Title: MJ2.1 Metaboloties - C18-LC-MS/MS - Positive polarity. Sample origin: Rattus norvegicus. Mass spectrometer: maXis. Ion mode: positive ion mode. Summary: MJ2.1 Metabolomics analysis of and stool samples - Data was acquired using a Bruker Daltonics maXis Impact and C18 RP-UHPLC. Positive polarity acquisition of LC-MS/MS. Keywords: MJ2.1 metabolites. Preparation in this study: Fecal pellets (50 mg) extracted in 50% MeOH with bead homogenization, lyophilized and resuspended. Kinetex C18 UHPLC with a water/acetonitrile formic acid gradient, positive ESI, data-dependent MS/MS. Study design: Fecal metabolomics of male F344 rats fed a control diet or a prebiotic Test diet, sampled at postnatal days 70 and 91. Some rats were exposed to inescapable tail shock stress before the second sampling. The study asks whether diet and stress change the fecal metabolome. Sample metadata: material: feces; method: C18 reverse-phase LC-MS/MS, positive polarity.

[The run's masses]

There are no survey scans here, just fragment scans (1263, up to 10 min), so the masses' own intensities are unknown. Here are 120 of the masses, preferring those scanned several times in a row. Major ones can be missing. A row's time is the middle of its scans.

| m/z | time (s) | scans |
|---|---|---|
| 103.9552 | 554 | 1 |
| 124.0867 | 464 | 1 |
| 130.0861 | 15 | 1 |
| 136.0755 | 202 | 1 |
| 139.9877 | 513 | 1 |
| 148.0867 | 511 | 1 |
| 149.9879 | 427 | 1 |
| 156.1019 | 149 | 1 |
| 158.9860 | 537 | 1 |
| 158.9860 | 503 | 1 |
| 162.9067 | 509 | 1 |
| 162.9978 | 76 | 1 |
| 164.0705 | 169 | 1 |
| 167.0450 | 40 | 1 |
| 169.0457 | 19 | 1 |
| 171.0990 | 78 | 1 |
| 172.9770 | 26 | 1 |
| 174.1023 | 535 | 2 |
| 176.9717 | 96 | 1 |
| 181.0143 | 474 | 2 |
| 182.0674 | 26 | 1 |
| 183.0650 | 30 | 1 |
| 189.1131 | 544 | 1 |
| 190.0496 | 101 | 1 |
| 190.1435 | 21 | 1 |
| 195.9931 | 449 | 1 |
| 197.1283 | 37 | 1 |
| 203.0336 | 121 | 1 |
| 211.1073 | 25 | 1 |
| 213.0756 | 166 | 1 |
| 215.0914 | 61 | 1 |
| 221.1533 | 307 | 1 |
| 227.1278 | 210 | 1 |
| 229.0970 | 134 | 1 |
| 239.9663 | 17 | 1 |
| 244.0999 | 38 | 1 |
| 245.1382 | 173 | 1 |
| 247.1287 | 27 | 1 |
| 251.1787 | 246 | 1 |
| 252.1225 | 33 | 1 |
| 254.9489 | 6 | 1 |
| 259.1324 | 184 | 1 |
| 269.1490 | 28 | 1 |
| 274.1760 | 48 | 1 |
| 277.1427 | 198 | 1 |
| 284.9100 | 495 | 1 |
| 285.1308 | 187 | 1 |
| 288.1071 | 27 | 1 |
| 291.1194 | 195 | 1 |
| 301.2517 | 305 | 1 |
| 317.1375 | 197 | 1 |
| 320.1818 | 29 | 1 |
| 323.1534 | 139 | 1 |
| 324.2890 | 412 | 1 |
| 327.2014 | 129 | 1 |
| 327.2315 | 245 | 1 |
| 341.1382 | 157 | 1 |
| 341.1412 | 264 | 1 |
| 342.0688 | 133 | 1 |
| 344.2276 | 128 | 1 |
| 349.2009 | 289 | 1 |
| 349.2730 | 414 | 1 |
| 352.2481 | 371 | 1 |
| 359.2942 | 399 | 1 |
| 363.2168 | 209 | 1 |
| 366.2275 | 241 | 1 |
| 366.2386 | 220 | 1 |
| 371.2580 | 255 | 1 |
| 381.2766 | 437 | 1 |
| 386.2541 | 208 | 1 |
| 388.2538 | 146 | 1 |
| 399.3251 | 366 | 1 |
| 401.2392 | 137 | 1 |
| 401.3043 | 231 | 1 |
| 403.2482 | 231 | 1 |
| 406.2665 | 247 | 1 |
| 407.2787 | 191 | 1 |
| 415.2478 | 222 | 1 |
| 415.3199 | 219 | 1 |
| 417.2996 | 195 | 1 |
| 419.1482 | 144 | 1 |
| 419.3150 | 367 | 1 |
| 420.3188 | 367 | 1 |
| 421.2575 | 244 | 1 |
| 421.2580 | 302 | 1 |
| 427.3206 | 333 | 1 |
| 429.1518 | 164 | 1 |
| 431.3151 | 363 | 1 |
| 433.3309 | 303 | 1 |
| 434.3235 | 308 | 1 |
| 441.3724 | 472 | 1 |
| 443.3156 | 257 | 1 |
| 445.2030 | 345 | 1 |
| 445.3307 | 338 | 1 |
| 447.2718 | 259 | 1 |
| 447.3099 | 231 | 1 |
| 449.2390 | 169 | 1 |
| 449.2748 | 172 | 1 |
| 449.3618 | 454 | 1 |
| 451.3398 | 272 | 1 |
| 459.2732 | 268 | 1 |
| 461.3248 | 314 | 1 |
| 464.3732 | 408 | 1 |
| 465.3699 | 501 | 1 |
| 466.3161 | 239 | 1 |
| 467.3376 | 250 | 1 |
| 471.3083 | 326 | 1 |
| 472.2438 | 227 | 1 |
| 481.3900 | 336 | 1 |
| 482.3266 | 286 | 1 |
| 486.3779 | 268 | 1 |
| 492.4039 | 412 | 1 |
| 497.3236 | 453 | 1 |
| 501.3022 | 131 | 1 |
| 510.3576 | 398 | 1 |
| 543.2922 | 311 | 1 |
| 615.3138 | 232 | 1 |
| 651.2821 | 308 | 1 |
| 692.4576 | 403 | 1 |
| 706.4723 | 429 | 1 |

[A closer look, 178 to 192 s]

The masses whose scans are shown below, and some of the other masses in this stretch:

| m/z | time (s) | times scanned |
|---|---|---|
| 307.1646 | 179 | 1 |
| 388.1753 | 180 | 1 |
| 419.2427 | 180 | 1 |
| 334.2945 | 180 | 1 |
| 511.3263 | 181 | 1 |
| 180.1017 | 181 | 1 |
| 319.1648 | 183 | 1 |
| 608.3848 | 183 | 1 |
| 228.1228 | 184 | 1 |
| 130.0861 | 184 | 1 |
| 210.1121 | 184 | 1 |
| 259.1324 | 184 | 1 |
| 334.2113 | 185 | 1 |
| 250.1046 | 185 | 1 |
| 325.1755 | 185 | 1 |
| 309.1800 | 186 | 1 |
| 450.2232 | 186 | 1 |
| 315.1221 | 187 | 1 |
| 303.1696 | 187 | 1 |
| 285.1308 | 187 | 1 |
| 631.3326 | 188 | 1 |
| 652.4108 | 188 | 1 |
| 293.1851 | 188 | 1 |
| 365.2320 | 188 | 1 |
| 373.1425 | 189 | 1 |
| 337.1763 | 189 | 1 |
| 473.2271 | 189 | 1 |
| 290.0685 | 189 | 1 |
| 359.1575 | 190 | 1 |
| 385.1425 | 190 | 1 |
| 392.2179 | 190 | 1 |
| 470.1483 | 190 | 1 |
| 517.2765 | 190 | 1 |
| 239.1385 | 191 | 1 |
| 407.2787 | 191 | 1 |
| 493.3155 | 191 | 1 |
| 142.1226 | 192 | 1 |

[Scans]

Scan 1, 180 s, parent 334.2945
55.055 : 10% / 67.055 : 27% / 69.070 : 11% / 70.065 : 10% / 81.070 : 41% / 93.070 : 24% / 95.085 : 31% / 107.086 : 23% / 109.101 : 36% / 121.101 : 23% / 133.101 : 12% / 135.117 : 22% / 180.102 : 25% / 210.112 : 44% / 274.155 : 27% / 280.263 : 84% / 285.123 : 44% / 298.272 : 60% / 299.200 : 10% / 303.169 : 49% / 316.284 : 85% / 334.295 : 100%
Ion formula probably C18H40NO4+. Confidence 0.70.
Fragment ions:
  55.055 = C4H7+
  67.055 = C5H7+
  69.070 = C5H9+
  70.065 = C4H8N+
  81.070 = C6H9+
  93.070 = C7H9+
  95.085 = C7H11+
  107.086 = C8H11+
  109.101 = C8H13+
  121.101 = C9H13+
  133.101 = C10H13+
  135.117 = C10H15+
  280.263 = C18H34NO+
  316.284 = C18H38NO3+
  334.295 = precursor

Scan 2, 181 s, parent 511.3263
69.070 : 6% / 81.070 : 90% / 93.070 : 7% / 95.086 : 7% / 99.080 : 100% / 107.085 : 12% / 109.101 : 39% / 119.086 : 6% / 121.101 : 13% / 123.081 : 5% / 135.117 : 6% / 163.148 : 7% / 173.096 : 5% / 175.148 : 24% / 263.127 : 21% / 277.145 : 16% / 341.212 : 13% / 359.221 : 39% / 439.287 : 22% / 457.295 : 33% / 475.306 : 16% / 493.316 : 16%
Likely formula C28H46O8 ([M+H]+, ion C28H47O8+). Confidence 0.76.
Fragment ions:
  69.070 = C5H9+
  81.070 = C6H9+
  93.070 = C7H9+
  95.086 = C7H11+
  99.080 = C6H11O+
  107.085 = C8H11+
  109.101 = C8H13+
  119.086 = C9H11+
  121.101 = C9H13+
  123.081 = C8H11O+
  135.117 = C10H15+
  163.148 = C12H19+
  173.096 = C12H13O+
  175.148 = C13H19+
  263.127 = C15H19O4+
  457.295 = C28H41O5+
  475.306 = C28H43O6+
  493.316 = C28H45O7+

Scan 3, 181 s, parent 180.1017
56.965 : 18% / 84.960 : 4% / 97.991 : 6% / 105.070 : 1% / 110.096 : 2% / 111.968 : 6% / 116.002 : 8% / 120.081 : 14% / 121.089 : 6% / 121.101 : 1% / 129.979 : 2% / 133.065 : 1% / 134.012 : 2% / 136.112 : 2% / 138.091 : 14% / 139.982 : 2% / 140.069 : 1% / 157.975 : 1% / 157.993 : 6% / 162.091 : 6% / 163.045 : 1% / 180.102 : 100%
Ion formula C10H14NO2+; adduct and structure open. May be an in-source fragment.

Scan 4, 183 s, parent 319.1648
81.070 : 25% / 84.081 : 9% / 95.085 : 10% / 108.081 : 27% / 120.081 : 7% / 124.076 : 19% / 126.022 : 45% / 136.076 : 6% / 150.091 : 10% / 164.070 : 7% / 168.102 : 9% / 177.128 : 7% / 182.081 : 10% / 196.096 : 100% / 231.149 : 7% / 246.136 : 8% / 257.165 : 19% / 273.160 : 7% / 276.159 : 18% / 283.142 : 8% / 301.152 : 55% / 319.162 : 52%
Losses from the precursor: HNCO to 276.159. By mass alone: 136.076 C8H10NO+, 124.076 C7H10NO+, 120.081 C8H10N+, 108.081 C7H10N+, 95.085 C7H11+, 84.081 C5H10N+, 81.070 C6H9+.

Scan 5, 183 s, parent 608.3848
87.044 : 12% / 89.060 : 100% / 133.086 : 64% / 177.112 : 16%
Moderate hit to HO-PEG13-OH, OCCOCCOCCOCCOCCOCCOCCOCCOCCOCCOCCOCCOCCO; C26H54O14 as [M+NH4]+. The formula is firmer than the structure.
Fragment ions:
  87.044 = C4H7O2+
  89.060 = C4H9O2+
  133.086 = C6H13O3+
  177.112 = C8H17O4+

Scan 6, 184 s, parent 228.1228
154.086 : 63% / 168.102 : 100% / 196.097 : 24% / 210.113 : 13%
Likely formula C11H17NO4 ([M+H]+, ion C11H18NO4+). Confidence 0.91.
Fragment ions:
  154.086 = C8H12NO2+
  168.102 = C9H14NO2+
  196.097 = C10H14NO3+
  210.113 = C11H16NO3+

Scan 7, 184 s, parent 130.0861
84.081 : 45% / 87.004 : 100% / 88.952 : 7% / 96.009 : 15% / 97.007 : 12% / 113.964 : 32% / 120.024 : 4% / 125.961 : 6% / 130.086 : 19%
Likely formula C6H11NO2 ([M+H]+, ion C6H12NO2+). Some main peaks are unassigned, so the spectrum may be mixed.

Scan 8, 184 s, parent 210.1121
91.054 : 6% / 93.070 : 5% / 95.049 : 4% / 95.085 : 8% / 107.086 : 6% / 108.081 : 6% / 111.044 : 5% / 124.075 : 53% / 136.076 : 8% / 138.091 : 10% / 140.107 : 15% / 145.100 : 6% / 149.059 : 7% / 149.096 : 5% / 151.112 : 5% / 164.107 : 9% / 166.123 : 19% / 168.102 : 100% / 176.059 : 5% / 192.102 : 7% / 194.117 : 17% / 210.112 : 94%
Ion formula C11H16NO3+; adduct and structure open. Confidence 0.99.
Fragment ions:
  91.054 = C7H7+
  93.070 = C7H9+
  95.049 = C6H7O+
  95.085 = C7H11+
  107.086 = C8H11+
  108.081 = C7H10N+
  111.044 = C6H7O2+
  124.075 = C7H10NO+
  136.076 = C8H10NO+
  138.091 = C8H12NO+
  140.107 = C8H14NO+
  149.059 = C9H9O2+
  149.096 = C10H13O+
  151.112 = C10H15O+
  164.107 = C10H14NO+
  166.123 = C10H16NO+
  168.102 = C9H14NO2+
  192.102 = C11H14NO2+
  210.112 = precursor

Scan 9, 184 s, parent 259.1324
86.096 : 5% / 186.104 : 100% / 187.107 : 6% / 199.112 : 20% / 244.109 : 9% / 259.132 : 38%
Ion formula C16H19O3+; adduct and structure open. Confidence 0.99.
Fragment ions:
  186.104 = C13H14O+•
  199.112 = C14H15O+
  259.132 = precursor

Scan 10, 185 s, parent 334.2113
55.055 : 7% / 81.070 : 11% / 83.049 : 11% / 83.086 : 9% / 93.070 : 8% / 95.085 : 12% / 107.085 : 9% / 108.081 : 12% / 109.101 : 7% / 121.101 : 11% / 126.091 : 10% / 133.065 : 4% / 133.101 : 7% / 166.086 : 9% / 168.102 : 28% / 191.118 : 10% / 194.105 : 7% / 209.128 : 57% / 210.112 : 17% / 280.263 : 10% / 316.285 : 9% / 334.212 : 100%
Ion formula probably C18H28N3O3+. This ion alone may not settle the call. Confidence 0.58.
Fragment ions:
  55.055 = C4H7+
  81.070 = C6H9+
  83.049 = C5H7O+
  83.086 = C6H11+
  93.070 = C7H9+
  95.085 = C7H11+
  107.085 = C8H11+
  108.081 = C7H10N+
  109.101 = C8H13+
  121.101 = C9H13+
  126.091 = C7H12NO+
  133.065 = C9H9O+
  133.101 = C10H13+
  166.086 = C9H12NO2+
  168.102 = C9H14NO2+
  191.118 = C11H15N2O+
  194.105 = C10H14N2O2+•
  209.128 = C11H17N2O2+
  210.112 = C11H16NO3+
  334.212 = precursor

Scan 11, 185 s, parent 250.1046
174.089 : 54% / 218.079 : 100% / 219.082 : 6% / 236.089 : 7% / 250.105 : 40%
Comes out with scan 6, and together they fit one molecule, C11H17NO4, as [M+H]+ there and [M+Na]+ here. The ion is then C11H17NNaO4+.
Fragment ions:
  174.089 = C9H13NNaO+
  218.079 = C10H13NNaO3+
  236.089 = C10H15NNaO4+
  250.105 = precursor

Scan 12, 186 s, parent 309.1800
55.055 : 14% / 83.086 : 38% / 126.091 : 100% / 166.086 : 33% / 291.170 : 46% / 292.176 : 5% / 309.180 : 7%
Formula only (level 4): C16H24N2O4, [M+H]+.
Fragment ions:
  55.055 = C4H7+
  83.086 = C6H11+
  126.091 = C7H12NO+
  166.086 = C9H12NO2+
  291.170 = C16H23N2O3+
  309.180 = precursor

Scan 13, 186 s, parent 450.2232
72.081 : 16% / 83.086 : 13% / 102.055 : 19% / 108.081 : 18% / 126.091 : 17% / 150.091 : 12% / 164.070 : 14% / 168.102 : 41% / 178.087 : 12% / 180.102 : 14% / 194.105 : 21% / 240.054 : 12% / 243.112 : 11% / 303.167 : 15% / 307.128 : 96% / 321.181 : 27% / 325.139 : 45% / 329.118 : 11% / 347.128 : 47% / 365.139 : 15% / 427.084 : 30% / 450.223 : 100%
Ranked ion formulas (unconfirmed): C22H32N3O7+, score 0.81. The first would be C22H31N3O7 as [M+H]+. Assuming C22H32N3O7+: peaks explained: 325.139 C15H21N2O6+, 321.181 C17H25N2O4+, 307.128 C15H19N2O5+, 243.112 C14H15N2O2+, 180.102 C10H14NO2+, 178.087 C10H12NO2+, 168.102 C9H14NO2+, 164.070 C9H10NO2+, 150.091 C9H12NO+, 126.091 C7H12NO+, 108.081 C7H10N+, 102.055 C4H8NO2+, 83.086 C6H11+, 72.081 C4H10N+. Losses from the precursor: C5H7NO3 to 321.181.

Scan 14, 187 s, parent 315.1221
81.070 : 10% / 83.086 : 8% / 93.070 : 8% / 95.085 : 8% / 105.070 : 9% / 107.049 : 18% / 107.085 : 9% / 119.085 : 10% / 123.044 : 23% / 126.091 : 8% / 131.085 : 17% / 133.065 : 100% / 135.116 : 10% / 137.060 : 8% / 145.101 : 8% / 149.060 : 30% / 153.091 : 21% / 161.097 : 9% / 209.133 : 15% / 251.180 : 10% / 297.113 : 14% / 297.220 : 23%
Likely formula C18H18O5 ([M+H]+, ion C18H19O5+). Confidence 0.79.
Possible structures for C18H18O5 [M+H]+ (probability):
  5-Hydroxyenterolactone, O=C1OCC(Cc2cccc(O)c2)C1Cc1cc(O)cc(O)c1 (0.18)
  6-Hydroxyenterolactone, O=C1OCC(Cc2cccc(O)c2)C1Cc1cc(O)ccc1O (0.06)
  4'-Hydroxyenterolactone, O=C1OCC(Cc2ccc(O)c(O)c2)C1Cc1cccc(O)c1 (0.06)
  2-Hydroxyenterolactone, O=C1OCC(Cc2cccc(O)c2)C1Cc1cccc(O)c1O (0.04)
  4-Hydroxyenterolactone, O=C1OCC(Cc2cccc(O)c2)C1Cc1ccc(O)c(O)c1 (0.03)
  not listed (0.63)
Fragment ions:
  81.070 = C6H9+
  83.086 = C6H11+
  93.070 = C7H9+
  95.085 = C7H11+
  105.070 = C8H9+
  107.049 = C7H7O+
  107.085 = C8H11+
  119.085 = C9H11+
  123.044 = C7H7O2+
  131.085 = C10H11+
  133.065 = C9H9O+
  135.116 = C10H15+
  137.060 = C8H9O2+
  145.101 = C11H13+
  149.060 = C9H9O2+
  153.091 = C9H13O2+
  161.097 = C11H13O+
  209.133 = C16H17+
  297.113 = C18H17O4+

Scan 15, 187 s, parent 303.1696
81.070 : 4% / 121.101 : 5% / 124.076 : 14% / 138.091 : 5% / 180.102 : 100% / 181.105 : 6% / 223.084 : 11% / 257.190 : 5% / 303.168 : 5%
Ion formula probably C17H23N2O3+. Confidence 0.53.
Fragment ions:
  81.070 = C6H9+
  121.101 = C9H13+
  124.076 = C7H10NO+
  138.091 = C8H12NO+
  180.102 = C10H14NO2+
  303.168 = precursor

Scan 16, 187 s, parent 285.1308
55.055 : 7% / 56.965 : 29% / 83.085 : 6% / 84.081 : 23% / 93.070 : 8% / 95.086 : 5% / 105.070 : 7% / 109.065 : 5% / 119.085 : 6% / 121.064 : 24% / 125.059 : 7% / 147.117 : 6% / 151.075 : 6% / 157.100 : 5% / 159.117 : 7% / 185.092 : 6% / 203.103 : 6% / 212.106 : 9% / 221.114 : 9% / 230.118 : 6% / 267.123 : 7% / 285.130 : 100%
Losses from the precursor: CH2O2 + H2O to 221.114. By mass alone: 159.117 C12H15+, 147.117 C11H15+, 121.064 C8H9O+, 119.085 C9H11+, 109.065 C7H9O+, 105.070 C8H9+, 95.086 C7H11+, 93.070 C7H9+, 84.081 C5H10N+, 83.085 C6H11+, 55.055 C4H7+.

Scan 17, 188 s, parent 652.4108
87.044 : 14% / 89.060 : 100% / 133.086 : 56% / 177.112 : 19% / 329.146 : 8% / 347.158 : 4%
C28H58O15, [M+NH4]+: HO-PEG14-OH or an isomer (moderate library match). C(COCCOCCO)OCCOCCOCCOCCOCCOCCOCCOCCOCCOCCOCCO.
Fragment ions:
  87.044 = C4H7O2+
  89.060 = C4H9O2+
  133.086 = C6H13O3+
  177.112 = C8H17O4+

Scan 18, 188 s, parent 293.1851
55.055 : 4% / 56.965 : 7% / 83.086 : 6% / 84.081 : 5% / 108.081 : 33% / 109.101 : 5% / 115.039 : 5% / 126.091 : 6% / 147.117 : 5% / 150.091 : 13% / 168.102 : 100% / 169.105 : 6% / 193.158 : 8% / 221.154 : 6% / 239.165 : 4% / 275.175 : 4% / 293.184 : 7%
Ion formula C16H25N2O3+; adduct and structure open. Confidence 0.98.
Fragment ions:
  55.055 = C4H7+
  83.086 = C6H11+
  84.081 = C5H10N+
  108.081 = C7H10N+
  109.101 = C8H13+
  115.039 = C5H7O3+
  126.091 = C7H12NO+
  147.117 = C11H15+
  150.091 = C9H12NO+
  168.102 = C9H14NO2+
  193.158 = C13H21O+
  221.154 = C14H21O2+
  239.165 = C14H23O3+
  275.175 = C16H23N2O2+
  293.184 = precursor

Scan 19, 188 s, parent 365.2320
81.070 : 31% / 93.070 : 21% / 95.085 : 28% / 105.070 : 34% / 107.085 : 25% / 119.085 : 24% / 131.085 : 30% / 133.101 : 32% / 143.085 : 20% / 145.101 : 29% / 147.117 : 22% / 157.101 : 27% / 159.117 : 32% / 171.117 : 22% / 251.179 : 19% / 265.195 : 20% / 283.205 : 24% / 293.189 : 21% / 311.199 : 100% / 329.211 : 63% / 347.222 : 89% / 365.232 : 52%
Likely formula C21H32O5 ([M+H]+, ion C21H33O5+). Confidence 0.83.
Possible structures for C21H32O5 [M+H]+ (probability):
  3a,11b,21-Trihydroxy-20-oxo-5b-pregnan-18-al, CC12CCC(O)CC1CCC1C2C(O)CC2(C=O)C(C(=O)CO)CCC12 (0.27)
  Tetrahydrocortisone, CC12CCC(O)CC1CCC1C2C(=O)CC2(C)C1CCC2(O)C(=O)CO (0.16)
  Tetrahydroaldosterone, CC12CCC(O)CC1CCC1C2C2CC3(C(O)O2)C(C(=O)CO)CCC13 (0.05)
  not listed (0.52)
Fragment ions:
  81.070 = C6H9+
  93.070 = C7H9+
  95.085 = C7H11+
  105.070 = C8H9+
  107.085 = C8H11+
  119.085 = C9H11+
  131.085 = C10H11+
  133.101 = C10H13+
  143.085 = C11H11+
  145.101 = C11H13+
  147.117 = C11H15+
  157.101 = C12H13+
  159.117 = C12H15+
  171.117 = C13H15+
  251.179 = C19H23+
  265.195 = C20H25+
  283.205 = C20H27O+
  293.189 = C21H25O+
  311.199 = C21H27O2+
  329.211 = C21H29O3+
  347.222 = C21H31O4+
  365.232 = precursor

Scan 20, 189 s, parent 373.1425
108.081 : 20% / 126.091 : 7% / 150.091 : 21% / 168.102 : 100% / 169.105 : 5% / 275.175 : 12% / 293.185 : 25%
Ranked ion formulas (unconfirmed): C16H25N2O6S+, score 0.67. The first would be C16H24N2O6S as [M+H]+. Assuming C16H25N2O6S+: assigned ions: 293.185 C16H25N2O3+, 275.175 C16H23N2O2+, 168.102 C9H14NO2+, 150.091 C9H12NO+, 126.091 C7H12NO+, 108.081 C7H10N+. Losses from the precursor: SO3 to 293.185.

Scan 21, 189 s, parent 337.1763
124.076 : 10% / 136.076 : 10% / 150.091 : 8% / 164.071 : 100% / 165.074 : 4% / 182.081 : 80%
Likely formula C17H24N2O5 ([M+H]+, ion C17H25N2O5+). A better scan would help confirm this. Confidence 0.72.
Fragment ions:
  124.076 = C7H10NO+
  136.076 = C8H10NO+
  150.091 = C9H12NO+
  164.071 = C9H10NO2+
  182.081 = C9H12NO3+

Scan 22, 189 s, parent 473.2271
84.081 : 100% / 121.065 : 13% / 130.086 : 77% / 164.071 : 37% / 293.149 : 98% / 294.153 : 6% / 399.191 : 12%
Ranked ion formulas (unconfirmed): C25H33N2O7+, score 0.65. Assuming C25H33N2O7+: fragments: 399.191 C22H27N2O5+, 293.149 C15H21N2O4+, 164.071 C9H10NO2+, 130.086 C6H12NO2+, 121.065 C8H9O+, 84.081 C5H10N+.

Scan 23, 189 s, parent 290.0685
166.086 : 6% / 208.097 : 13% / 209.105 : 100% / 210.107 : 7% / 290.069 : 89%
Ranked ion formulas (unconfirmed): C11H16NO6S+, score 0.50. The first would be C11H15NO6S as [M+H]+. Assuming C11H16NO6S+: assigned product ions: 208.097 C11H14NO3+, 166.086 C9H12NO2+.

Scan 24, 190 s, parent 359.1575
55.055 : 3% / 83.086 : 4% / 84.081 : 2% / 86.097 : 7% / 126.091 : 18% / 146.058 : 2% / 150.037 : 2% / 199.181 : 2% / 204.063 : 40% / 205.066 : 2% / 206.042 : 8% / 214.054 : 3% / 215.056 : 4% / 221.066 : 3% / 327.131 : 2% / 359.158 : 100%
Comes out with scan 21, and the two masses fit one molecule, C17H24N2O5, as [M+H]+ there and [M+Na]+ here. So this ion is probably C17H24N2NaO5+.
Fragment ions:
  55.055 = C4H7+
  83.086 = C6H11+
  84.081 = C5H10N+
  86.097 = C5H12N+
  126.091 = C7H12NO+
  146.058 = C7H9NNaO+
  204.063 = C9H11NNaO3+
  206.042 = C8H9NNaO4+
  327.131 = C16H20N2NaO4+
  359.158 = precursor

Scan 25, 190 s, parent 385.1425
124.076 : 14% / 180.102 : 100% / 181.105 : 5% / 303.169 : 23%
Ranked ion formulas (unconfirmed): C17H25N2O6S+, score 0.24. By mass alone: 124.076 C7H10NO+.

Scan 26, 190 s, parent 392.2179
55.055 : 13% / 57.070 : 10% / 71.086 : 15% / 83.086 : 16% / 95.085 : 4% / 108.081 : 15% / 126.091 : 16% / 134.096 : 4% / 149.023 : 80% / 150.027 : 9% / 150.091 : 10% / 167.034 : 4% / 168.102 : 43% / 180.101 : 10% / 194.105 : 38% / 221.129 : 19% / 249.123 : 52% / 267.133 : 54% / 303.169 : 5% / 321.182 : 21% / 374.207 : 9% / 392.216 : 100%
Ion formula probably C20H30N3O5+. Confidence 0.54.
Fragment ions:
  55.055 = C4H7+
  57.070 = C4H9+
  71.086 = C5H11+
  83.086 = C6H11+
  95.085 = C7H11+
  108.081 = C7H10N+
  126.091 = C7H12NO+
  134.096 = C9H12N+
  149.023 = C8H5O3+
  150.091 = C9H12NO+
  167.034 = C8H7O4+
  168.102 = C9H14NO2+
  180.101 = C10H14NO2+
  194.105 = C10H14N2O2+•
  221.129 = C12H17N2O2+
  249.123 = C13H17N2O3+
  267.133 = C13H19N2O4+
  321.182 = C17H25N2O4+
  374.207 = C20H28N3O4+
  392.216 = precursor

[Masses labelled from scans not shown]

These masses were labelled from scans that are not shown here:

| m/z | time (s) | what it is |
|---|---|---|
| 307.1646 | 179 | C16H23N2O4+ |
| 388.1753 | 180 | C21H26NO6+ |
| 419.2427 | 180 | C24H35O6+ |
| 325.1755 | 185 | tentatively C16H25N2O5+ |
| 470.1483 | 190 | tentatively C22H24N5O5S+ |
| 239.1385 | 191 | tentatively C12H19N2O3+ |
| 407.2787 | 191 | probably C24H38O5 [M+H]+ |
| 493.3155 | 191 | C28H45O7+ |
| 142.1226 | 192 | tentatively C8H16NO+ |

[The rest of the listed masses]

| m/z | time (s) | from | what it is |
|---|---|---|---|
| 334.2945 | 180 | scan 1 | tentatively C18H40NO4+ |
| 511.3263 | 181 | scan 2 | probably C28H46O8 [M+H]+ |
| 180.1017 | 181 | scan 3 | probably C10H14NO2+ |
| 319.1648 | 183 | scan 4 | unknown |
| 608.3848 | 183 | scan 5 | tentatively HO-PEG13-OH or an isomer, C26H54O14 [M+NH4]+, usually a lab contaminant |
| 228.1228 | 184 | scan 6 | probably C11H17NO4 [M+H]+ |
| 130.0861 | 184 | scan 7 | probably C6H11NO2 [M+H]+ (the spectrum may be mixed) |
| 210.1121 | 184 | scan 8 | C11H16NO3+ |
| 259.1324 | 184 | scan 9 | C16H19O3+ |
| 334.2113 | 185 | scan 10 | tentatively C18H28N3O3+ |
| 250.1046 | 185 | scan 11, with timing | probably [M+Na]+ of the molecule that gives 228.1228 (C11H17NO4) |
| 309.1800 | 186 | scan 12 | probably C16H24N2O4 [M+H]+ |
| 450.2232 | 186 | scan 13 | unknown |
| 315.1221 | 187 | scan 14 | probably C18H18O5 [M+H]+ |
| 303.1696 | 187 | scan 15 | tentatively C17H23N2O3+ |
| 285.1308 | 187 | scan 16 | unknown |
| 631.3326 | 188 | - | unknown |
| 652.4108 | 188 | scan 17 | tentatively HO-PEG14-OH or an isomer, C28H58O15 [M+NH4]+, usually a lab contaminant |
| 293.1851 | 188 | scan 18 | C16H25N2O3+ |
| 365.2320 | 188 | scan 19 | probably C21H32O5 [M+H]+ |
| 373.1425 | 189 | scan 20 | unknown |
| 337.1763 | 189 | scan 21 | probably C17H24N2O5 [M+H]+ |
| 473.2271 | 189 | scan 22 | unknown |
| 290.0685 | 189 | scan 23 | unknown |
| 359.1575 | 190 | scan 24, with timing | probably [M+Na]+ of the molecule that gives 337.1763 (C17H24N2O5) |
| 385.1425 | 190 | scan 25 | unknown |
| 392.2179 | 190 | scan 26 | tentatively C20H30N3O5+ |
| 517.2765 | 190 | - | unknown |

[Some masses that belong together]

- At 184 s, 2 masses probably come from one molecule, C11H17NO4: 228.1228 [M+H]+ and 250.1046 [M+Na]+.
- At 189 s, 2 masses probably come from one molecule, C17H24N2O5: 337.1763 [M+H]+ and 359.1575 [M+Na]+.